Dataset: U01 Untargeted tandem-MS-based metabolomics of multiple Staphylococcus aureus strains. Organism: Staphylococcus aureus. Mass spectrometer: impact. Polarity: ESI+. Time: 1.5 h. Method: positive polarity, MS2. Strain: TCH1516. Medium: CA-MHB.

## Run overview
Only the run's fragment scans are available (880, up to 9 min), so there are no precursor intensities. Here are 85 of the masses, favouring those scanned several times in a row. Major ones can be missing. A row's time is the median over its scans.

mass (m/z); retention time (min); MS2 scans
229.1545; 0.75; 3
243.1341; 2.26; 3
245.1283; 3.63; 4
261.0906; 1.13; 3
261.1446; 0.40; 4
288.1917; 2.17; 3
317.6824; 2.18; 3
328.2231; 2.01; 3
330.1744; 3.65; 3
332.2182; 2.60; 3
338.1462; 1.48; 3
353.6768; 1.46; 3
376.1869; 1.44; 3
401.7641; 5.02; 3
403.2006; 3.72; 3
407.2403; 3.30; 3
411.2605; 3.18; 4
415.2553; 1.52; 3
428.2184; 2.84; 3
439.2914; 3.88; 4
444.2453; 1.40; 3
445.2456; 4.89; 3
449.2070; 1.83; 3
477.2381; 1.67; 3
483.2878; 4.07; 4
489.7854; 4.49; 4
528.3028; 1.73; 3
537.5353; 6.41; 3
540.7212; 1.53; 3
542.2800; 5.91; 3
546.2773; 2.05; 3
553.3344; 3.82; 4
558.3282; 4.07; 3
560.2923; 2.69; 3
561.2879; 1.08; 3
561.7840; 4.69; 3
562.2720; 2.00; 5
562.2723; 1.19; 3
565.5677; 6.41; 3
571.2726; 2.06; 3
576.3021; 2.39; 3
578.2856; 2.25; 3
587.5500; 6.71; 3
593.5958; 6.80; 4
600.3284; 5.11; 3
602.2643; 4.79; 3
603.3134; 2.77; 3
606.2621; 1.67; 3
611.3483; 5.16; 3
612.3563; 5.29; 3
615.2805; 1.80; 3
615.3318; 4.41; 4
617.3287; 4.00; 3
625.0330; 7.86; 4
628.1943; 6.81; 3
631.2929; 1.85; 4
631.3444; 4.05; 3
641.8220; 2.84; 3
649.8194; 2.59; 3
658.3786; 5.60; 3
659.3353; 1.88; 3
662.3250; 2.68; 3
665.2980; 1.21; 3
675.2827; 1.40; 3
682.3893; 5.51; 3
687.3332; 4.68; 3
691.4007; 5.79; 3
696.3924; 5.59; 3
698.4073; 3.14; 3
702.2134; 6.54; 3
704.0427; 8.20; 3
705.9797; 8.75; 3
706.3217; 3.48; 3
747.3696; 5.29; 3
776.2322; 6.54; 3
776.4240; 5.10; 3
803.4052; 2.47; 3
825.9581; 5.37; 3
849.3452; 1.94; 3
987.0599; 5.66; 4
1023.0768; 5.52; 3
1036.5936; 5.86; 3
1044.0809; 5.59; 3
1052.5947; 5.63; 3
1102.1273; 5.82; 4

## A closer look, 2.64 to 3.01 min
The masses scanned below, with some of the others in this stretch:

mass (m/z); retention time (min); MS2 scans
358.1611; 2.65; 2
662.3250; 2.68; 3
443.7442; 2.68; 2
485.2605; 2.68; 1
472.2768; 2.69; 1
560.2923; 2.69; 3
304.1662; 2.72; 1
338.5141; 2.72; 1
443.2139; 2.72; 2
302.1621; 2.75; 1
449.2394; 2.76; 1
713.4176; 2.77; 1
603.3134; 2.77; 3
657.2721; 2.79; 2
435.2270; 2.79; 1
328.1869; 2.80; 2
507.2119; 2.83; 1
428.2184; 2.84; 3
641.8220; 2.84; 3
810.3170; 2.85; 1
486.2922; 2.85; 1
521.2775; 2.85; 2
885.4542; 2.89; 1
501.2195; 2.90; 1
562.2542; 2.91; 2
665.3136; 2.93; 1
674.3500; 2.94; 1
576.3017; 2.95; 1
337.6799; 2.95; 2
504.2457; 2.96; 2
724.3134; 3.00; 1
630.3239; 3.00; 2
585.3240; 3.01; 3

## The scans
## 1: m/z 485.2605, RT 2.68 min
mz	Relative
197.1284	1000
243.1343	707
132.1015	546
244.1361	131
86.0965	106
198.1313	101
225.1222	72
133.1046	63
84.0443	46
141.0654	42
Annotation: Ion formula probably C22H37N4O8+. (p = 0.90). Likely class: Carboxylic acids and derivatives.
Peak assignments:
- 243.1343: C11H19N2O4+
- 225.1222: C11H17N2O3+
- 197.1284: C10H17N2O2+
- 141.0654: C6H9N2O2+
- 132.1015: C6H14NO2+
- 86.0965: C5H12N+
- 84.0443: C4H6NO+

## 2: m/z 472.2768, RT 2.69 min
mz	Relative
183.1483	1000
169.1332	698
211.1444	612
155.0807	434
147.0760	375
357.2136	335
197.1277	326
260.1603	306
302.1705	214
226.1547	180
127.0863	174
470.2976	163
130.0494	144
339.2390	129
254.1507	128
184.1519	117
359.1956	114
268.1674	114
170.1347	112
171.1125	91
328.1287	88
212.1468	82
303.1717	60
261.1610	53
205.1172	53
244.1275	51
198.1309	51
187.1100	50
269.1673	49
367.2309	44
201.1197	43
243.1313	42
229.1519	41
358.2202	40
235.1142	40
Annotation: Likely formula C21H37N5O7 ([M+H]+, ion C21H38N5O7+). (p = 0.80). Likely class: Polypeptides.
Peak assignments:
- 367.2309: C18H31N4O4+
- 359.1956: C20H27N2O4+
- 357.2136: C16H29N4O5+
- 302.1705: C13H24N3O5+
- 268.1674: C18H22NO+
- 260.1603: C11H22N3O4+
- 244.1275: C10H18N3O4+
- 226.1547: C11H20N3O2+
- 211.1444: C11H19N2O2+
- 205.1172: C8H17N2O4+
- 197.1277: C10H17N2O2+
- 183.1483: C10H19N2O+
- 171.1125: C8H15N2O2+
- 169.1332: C9H17N2O+
- 155.0807: C7H11N2O2+
- 147.0760: C5H11N2O3+
- 130.0494: C5H8NO3+
- 127.0863: C6H11N2O+

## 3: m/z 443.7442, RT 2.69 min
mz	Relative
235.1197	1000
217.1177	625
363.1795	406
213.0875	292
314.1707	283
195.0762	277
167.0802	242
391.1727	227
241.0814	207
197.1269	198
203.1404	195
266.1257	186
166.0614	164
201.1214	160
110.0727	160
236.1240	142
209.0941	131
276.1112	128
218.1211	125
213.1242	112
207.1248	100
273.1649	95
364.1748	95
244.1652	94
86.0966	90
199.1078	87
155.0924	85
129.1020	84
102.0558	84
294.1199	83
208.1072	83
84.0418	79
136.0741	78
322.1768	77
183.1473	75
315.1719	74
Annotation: By mass alone: 102.0558 C4H8NO2+, 86.0966 C5H12N+. Formula: undetermined. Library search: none.

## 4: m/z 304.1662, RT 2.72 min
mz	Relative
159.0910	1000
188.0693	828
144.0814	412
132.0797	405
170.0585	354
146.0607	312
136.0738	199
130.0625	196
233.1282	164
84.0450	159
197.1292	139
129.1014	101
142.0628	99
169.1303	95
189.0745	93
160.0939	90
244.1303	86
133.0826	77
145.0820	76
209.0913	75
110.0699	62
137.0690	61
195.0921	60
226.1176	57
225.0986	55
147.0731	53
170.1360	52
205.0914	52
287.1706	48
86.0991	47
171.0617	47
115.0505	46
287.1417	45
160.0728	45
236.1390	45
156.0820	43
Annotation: [M+H]+ of C16H21N3O3; a weak lead is Val-trp, CC(C)C(N)C(=O)NC(Cc1c[nH]c2ccccc12)C(=O)O or something close to it. (p = 0.56). Likely class: Carboxylic acids and derivatives.
Peak assignments:
- 236.1390: C12H18N3O2+ loss of C4H4O
- 233.1282: C13H17N2O2+ loss of C3H5NO
- 226.1176: C10H16N3O3+ loss of C6H6
- 209.0913: C10H13N2O3+ loss of C6H9N
- 197.1292: C10H17N2O2+
- 195.0921: C13H11N2+
- 188.0693: C11H10NO2+
- 170.0585: C11H8NO+
- 159.0910: C10H11N2+
- 146.0607: C9H8NO+
- 144.0814: C10H10N+
- 132.0797: C9H10N+
- 129.1014: C6H13N2O+
- 115.0505: C4H7N2O2+
- 110.0699: C5H8N3+
- 84.0450: C4H6NO+

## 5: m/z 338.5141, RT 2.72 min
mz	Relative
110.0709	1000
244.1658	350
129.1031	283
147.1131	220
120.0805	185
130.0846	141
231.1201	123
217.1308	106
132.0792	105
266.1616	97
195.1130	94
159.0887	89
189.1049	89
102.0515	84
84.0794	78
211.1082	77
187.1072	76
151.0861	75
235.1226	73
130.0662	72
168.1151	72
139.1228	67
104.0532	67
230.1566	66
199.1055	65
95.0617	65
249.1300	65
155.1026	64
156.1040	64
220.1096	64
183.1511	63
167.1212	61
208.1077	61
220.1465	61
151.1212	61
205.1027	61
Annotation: By mass alone: 129.1031 C6H13N2O+, 120.0805 C8H10N+, 84.0794 C5H10N+. Commonly read as 120.0805 (phenylalanine immonium), though other structures fit. Formula: undetermined. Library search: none.

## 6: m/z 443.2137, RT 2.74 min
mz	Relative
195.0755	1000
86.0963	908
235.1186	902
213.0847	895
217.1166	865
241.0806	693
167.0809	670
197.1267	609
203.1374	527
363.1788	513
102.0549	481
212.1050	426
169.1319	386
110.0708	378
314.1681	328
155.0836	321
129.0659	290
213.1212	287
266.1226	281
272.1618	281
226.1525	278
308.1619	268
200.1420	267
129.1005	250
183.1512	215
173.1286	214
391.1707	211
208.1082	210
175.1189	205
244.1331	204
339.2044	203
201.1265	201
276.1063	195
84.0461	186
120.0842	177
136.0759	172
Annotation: Ion formula probably C19H31N4O8+. (p = 0.80).
Peak assignments:
- 339.2044: C16H27N4O4+
- 276.1063: C11H18NO7+
- 266.1226: C10H20NO7+
- 244.1331: C15H18NO2+
- 241.0806: C10H13N2O5+
- 226.1525: C11H20N3O2+
- 217.1166: C9H17N2O4+
- 213.1212: C10H17N2O3+
- 213.0847: C9H13N2O4+
- 208.1082: C10H14N3O2+
- 203.1374: C9H19N2O3+
- 201.1265: C14H17O+
- 200.1420: C14H18N+
- 197.1267: C10H17N2O2+
- 195.0755: C9H11N2O3+
- 175.1189: C6H15N4O2+
- 173.1286: C8H17N2O2+
- 169.1319: C9H17N2O+
- 167.0809: C8H11N2O2+
- 136.0759: C8H10NO+
- 129.1005: C6H13N2O+
- 129.0659: C5H9N2O2+
- 110.0708: C5H8N3+
- 102.0549: C4H8NO2+
- 86.0963: C5H12N+

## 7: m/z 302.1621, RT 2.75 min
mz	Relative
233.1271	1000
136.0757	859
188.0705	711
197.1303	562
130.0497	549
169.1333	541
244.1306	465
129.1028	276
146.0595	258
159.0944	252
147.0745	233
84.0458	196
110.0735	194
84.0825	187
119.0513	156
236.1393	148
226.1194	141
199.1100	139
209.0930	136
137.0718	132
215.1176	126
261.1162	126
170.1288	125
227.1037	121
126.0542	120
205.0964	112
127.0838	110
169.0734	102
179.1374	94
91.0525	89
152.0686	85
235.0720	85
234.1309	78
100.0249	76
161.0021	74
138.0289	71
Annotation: By mass alone: 130.0497 C5H8NO3+, 129.1028 C6H13N2O+. Formula: undetermined. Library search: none.

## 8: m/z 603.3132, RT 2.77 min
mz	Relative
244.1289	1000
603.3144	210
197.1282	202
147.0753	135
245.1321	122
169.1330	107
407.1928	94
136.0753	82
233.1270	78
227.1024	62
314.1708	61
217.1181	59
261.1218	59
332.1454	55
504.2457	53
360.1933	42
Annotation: [M+H]+ of C29H42N6O8; probably CC(C)C(N)C(=O)N1CCCC1C(=O)NC(Cc1ccc(O)cc1)C(=O)N1CCCC1C(=O)NC(CCC(N)=O)C(=O)O or a near isomer. (p = 0.80). Likely class: Polypeptides.
Peak assignments:
- 603.3144: precursor
- 504.2457: C24H34N5O7+ loss of C5H9NO
- 314.1708: C14H24N3O5+
- 261.1218: C14H17N2O3+
- 244.1289: C10H18N3O4+
- 233.1270: C13H17N2O2+
- 197.1282: C10H17N2O2+
- 169.1330: C9H17N2O+
- 147.0753: C5H11N2O3+
- 136.0753: C8H10NO+

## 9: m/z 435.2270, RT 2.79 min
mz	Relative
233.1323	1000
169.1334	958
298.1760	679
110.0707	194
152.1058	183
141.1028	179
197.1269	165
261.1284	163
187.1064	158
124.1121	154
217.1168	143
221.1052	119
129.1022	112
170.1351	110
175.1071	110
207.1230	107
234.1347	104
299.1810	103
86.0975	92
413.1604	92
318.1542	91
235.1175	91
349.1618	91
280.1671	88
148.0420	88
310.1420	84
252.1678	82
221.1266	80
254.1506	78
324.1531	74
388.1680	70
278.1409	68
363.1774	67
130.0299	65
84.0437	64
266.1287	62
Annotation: By mass alone: 141.1028 C7H13N2O+, 124.1121 C8H14N+, 86.0975 C5H12N+. Formula: undetermined. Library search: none.

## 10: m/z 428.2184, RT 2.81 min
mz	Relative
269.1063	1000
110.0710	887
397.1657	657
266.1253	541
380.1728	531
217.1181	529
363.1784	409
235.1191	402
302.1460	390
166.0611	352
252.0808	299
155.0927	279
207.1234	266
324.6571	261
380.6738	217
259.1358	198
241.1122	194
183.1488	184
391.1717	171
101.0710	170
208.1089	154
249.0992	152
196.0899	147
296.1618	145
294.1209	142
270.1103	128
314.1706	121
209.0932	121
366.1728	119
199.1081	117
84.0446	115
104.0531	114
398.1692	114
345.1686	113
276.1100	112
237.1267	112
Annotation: By mass alone: 101.0710 C4H9N2O+, 84.0446 C4H6NO+. Formula: undetermined. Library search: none.

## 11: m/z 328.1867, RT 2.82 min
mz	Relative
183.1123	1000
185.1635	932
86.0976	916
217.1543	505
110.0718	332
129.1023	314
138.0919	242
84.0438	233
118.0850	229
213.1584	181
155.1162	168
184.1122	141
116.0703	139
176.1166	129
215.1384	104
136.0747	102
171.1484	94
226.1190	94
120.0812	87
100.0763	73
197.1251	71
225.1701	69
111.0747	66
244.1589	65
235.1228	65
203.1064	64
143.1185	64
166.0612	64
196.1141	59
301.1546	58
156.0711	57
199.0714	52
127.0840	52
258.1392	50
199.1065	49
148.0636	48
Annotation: Ion formula probably C15H26N3O5+. (p = 0.80).
Peak assignments:
- 226.1190: C10H16N3O3+
- 217.1543: C10H21N2O3+
- 215.1384: C10H19N2O3+
- 213.1584: C11H21N2O2+
- 203.1064: C13H15O2+
- 199.1065: C9H15N2O3+
- 199.0714: C8H11N2O4+
- 185.1635: C10H21N2O+
- 184.1122: C13H14N+
- 183.1123: C9H15N2O2+
- 176.1166: C10H14N3+
- 171.1484: C9H19N2O+
- 166.0612: C7H8N3O2+
- 155.1162: C8H15N2O+
- 143.1185: C7H15N2O+
- 138.0919: C8H12NO+
- 136.0747: C8H10NO+
- 129.1023: C6H13N2O+
- 120.0812: C8H10N+
- 118.0850: C5H12NO2+
- 116.0703: C5H10NO2+
- 110.0718: C5H8N3+
- 100.0763: C5H10NO+
- 86.0976: C5H12N+
- 84.0438: C4H6NO+

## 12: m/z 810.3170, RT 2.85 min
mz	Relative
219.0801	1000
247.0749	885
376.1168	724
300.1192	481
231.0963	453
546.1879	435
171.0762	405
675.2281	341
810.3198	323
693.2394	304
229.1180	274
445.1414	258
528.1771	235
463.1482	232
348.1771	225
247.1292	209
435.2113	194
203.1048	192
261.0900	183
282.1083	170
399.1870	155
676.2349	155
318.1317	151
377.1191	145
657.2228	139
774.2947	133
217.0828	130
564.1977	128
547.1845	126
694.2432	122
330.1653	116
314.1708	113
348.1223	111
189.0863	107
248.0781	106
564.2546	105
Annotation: Ion formula probably C31H52N7O16S+. (p = 0.66).
Structure candidates for C31H51N7O16S [M+H]+, most likely first:
- CSCCC(NC(=O)C(N)CC(=O)O)C(=O)NC(CCC(=O)O)C(=O)NC(CO)C(=O)NC(C(=O)NC(CCC(=O)O)C(=O)NC(C(=O)O)C(C)C)C(C)O (in silico), p=0.12
- none of these, p=0.88
Peak assignments:
- 810.3198: precursor
- 774.2947: C31H48N7O14S+ loss of 2 H2O
- 171.0762: C7H11N2O3+

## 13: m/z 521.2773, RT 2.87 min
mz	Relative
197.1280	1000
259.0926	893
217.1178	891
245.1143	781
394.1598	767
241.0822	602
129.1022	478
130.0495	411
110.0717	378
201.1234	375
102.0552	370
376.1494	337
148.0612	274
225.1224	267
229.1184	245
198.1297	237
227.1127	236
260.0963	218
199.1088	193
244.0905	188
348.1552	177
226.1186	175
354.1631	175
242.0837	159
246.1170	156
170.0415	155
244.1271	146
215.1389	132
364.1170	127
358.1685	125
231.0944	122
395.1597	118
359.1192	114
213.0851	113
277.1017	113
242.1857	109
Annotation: By mass alone: 130.0495 C5H8NO3+, 102.0552 C4H8NO2+. Formula: undetermined. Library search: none.

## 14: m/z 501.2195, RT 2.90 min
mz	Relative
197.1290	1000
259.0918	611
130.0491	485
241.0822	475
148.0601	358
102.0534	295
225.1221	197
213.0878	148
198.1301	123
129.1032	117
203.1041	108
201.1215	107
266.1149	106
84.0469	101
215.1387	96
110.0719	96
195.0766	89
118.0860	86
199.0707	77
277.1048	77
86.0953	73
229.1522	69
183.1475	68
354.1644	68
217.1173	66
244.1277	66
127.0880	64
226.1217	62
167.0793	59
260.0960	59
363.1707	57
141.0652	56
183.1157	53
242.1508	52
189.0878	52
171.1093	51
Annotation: Likely formula C21H32N4O10 ([M+H]+, ion C21H33N4O10+). (p = 0.86). Likely class: Polypeptides.
Structure candidates for C21H32N4O10 [M+H]+, most likely first:
- CC(C)CC(NC(=O)C1CCC(=O)N1)C(=O)NC(CCC(=O)O)C(=O)NC(CCC(=O)O)C(=O)O (in silico), p=0.08
- CCC(C)C(NC(=O)C1CCC(=O)N1)C(=O)NC(CCC(=O)O)C(=O)NC(CCC(=O)O)C(=O)O (in silico), p=0.07
- none of these, p=0.85
Peak assignments:
- 363.1707: C10H27N4O10+
- 354.1644: C16H24N3O6+
- 259.0918: C10H15N2O6+
- 244.1277: C10H18N3O4+
- 241.0822: C10H13N2O5+
- 229.1522: C11H21N2O3+
- 226.1217: C15H16NO+
- 225.1221: C11H17N2O3+
- 217.1173: C9H17N2O4+
- 215.1387: C10H19N2O3+
- 213.0878: C9H13N2O4+
- 201.1215: C9H17N2O3+
- 199.0707: C8H11N2O4+
- 197.1290: C10H17N2O2+
- 195.0766: C9H11N2O3+
- 189.0878: C7H13N2O4+
- 183.1475: C10H19N2O+
- 183.1157: C14H15+
- 148.0601: C5H10NO4+
- 141.0652: C6H9N2O2+
- 130.0491: C5H8NO3+
- 129.1032: C6H13N2O+
- 118.0860: C5H12NO2+
- 110.0719: C5H8N3+
- 86.0953: C5H12N+

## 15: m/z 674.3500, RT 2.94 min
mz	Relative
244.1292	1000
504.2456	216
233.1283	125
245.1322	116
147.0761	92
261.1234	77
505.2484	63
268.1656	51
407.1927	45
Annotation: [M+H]+ of C32H47N7O9; a weak lead is CC(N)C(=O)NC(C(=O)N1CCCC1C(=O)NC(Cc1ccc(O)cc1)C(=O)N1CCCC1C(=O)NC(CCC(N)=O)C(=O)O)C(C)C or something close to it. (p = 0.51).
Peak assignments:
- 268.1656: C13H22N3O3+
- 261.1234: C14H17N2O3+
- 233.1283: C13H17N2O2+
- 147.0761: C5H11N2O3+

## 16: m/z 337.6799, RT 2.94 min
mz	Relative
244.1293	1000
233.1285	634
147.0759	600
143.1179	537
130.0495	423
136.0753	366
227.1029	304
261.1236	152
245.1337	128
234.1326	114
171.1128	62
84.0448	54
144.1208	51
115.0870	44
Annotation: By mass alone: 130.0495 C5H8NO3+, 84.0448 C4H6NO+. Formula: undetermined. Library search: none.

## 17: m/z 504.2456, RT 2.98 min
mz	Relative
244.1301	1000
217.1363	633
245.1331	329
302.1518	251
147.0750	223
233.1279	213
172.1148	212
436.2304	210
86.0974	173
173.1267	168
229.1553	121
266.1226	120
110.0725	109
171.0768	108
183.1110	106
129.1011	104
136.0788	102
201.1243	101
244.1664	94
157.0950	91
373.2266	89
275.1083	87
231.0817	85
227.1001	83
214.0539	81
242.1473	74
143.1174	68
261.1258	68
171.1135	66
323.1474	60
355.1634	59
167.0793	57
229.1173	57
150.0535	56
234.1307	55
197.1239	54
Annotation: By mass alone: 147.0750 C5H11N2O3+, 86.0974 C5H12N+. Commonly read as 86.0974 (leucine or isoleucine immonium), though other structures fit. Formula: undetermined. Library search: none.

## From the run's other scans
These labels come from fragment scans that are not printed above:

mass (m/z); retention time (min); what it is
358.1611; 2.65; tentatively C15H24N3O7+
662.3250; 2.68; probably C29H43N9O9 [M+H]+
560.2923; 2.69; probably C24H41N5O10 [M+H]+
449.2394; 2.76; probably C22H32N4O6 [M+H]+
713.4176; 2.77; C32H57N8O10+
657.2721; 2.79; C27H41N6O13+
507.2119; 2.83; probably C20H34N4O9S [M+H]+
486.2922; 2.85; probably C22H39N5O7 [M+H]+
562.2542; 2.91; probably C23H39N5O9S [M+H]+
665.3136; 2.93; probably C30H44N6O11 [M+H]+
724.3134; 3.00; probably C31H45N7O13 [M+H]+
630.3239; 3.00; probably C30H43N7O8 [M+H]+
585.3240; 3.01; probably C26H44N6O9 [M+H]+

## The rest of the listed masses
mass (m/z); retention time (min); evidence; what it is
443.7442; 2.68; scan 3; unlabelled
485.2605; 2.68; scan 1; tentatively C22H37N4O8+
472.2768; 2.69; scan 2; probably C21H37N5O7 [M+H]+
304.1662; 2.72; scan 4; tentatively Val-trp or an isomer, C16H21N3O3 [M+H]+
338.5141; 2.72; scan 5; unlabelled
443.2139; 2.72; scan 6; tentatively C19H31N4O8+
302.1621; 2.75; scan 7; unlabelled
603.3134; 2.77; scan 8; likely CC(C)C(N)C(=O)N1CCCC1C(=O)NC(Cc1ccc(O)cc1)C(=O)N1CCCC1C(=O)NC(CCC(N)=O)C(=O)O or an isomer, C29H42N6O8 [M+H]+
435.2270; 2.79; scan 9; unlabelled
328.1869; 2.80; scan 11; tentatively C15H26N3O5+
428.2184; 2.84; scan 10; unlabelled
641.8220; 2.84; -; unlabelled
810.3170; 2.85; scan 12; tentatively C31H52N7O16S+
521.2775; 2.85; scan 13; unlabelled
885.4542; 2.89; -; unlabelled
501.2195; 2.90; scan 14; probably C21H32N4O10 [M+H]+
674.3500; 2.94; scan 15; tentatively CC(N)C(=O)NC(C(=O)N1CCCC1C(=O)NC(Cc1ccc(O)cc1)C(=O)N1CCCC1C(=O)NC(CCC(N)=O)C(=O)O)C(C)C or an isomer, C32H47N7O9 [M+H]+
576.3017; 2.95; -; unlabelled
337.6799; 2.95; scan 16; unlabelled
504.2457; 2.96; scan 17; unlabelled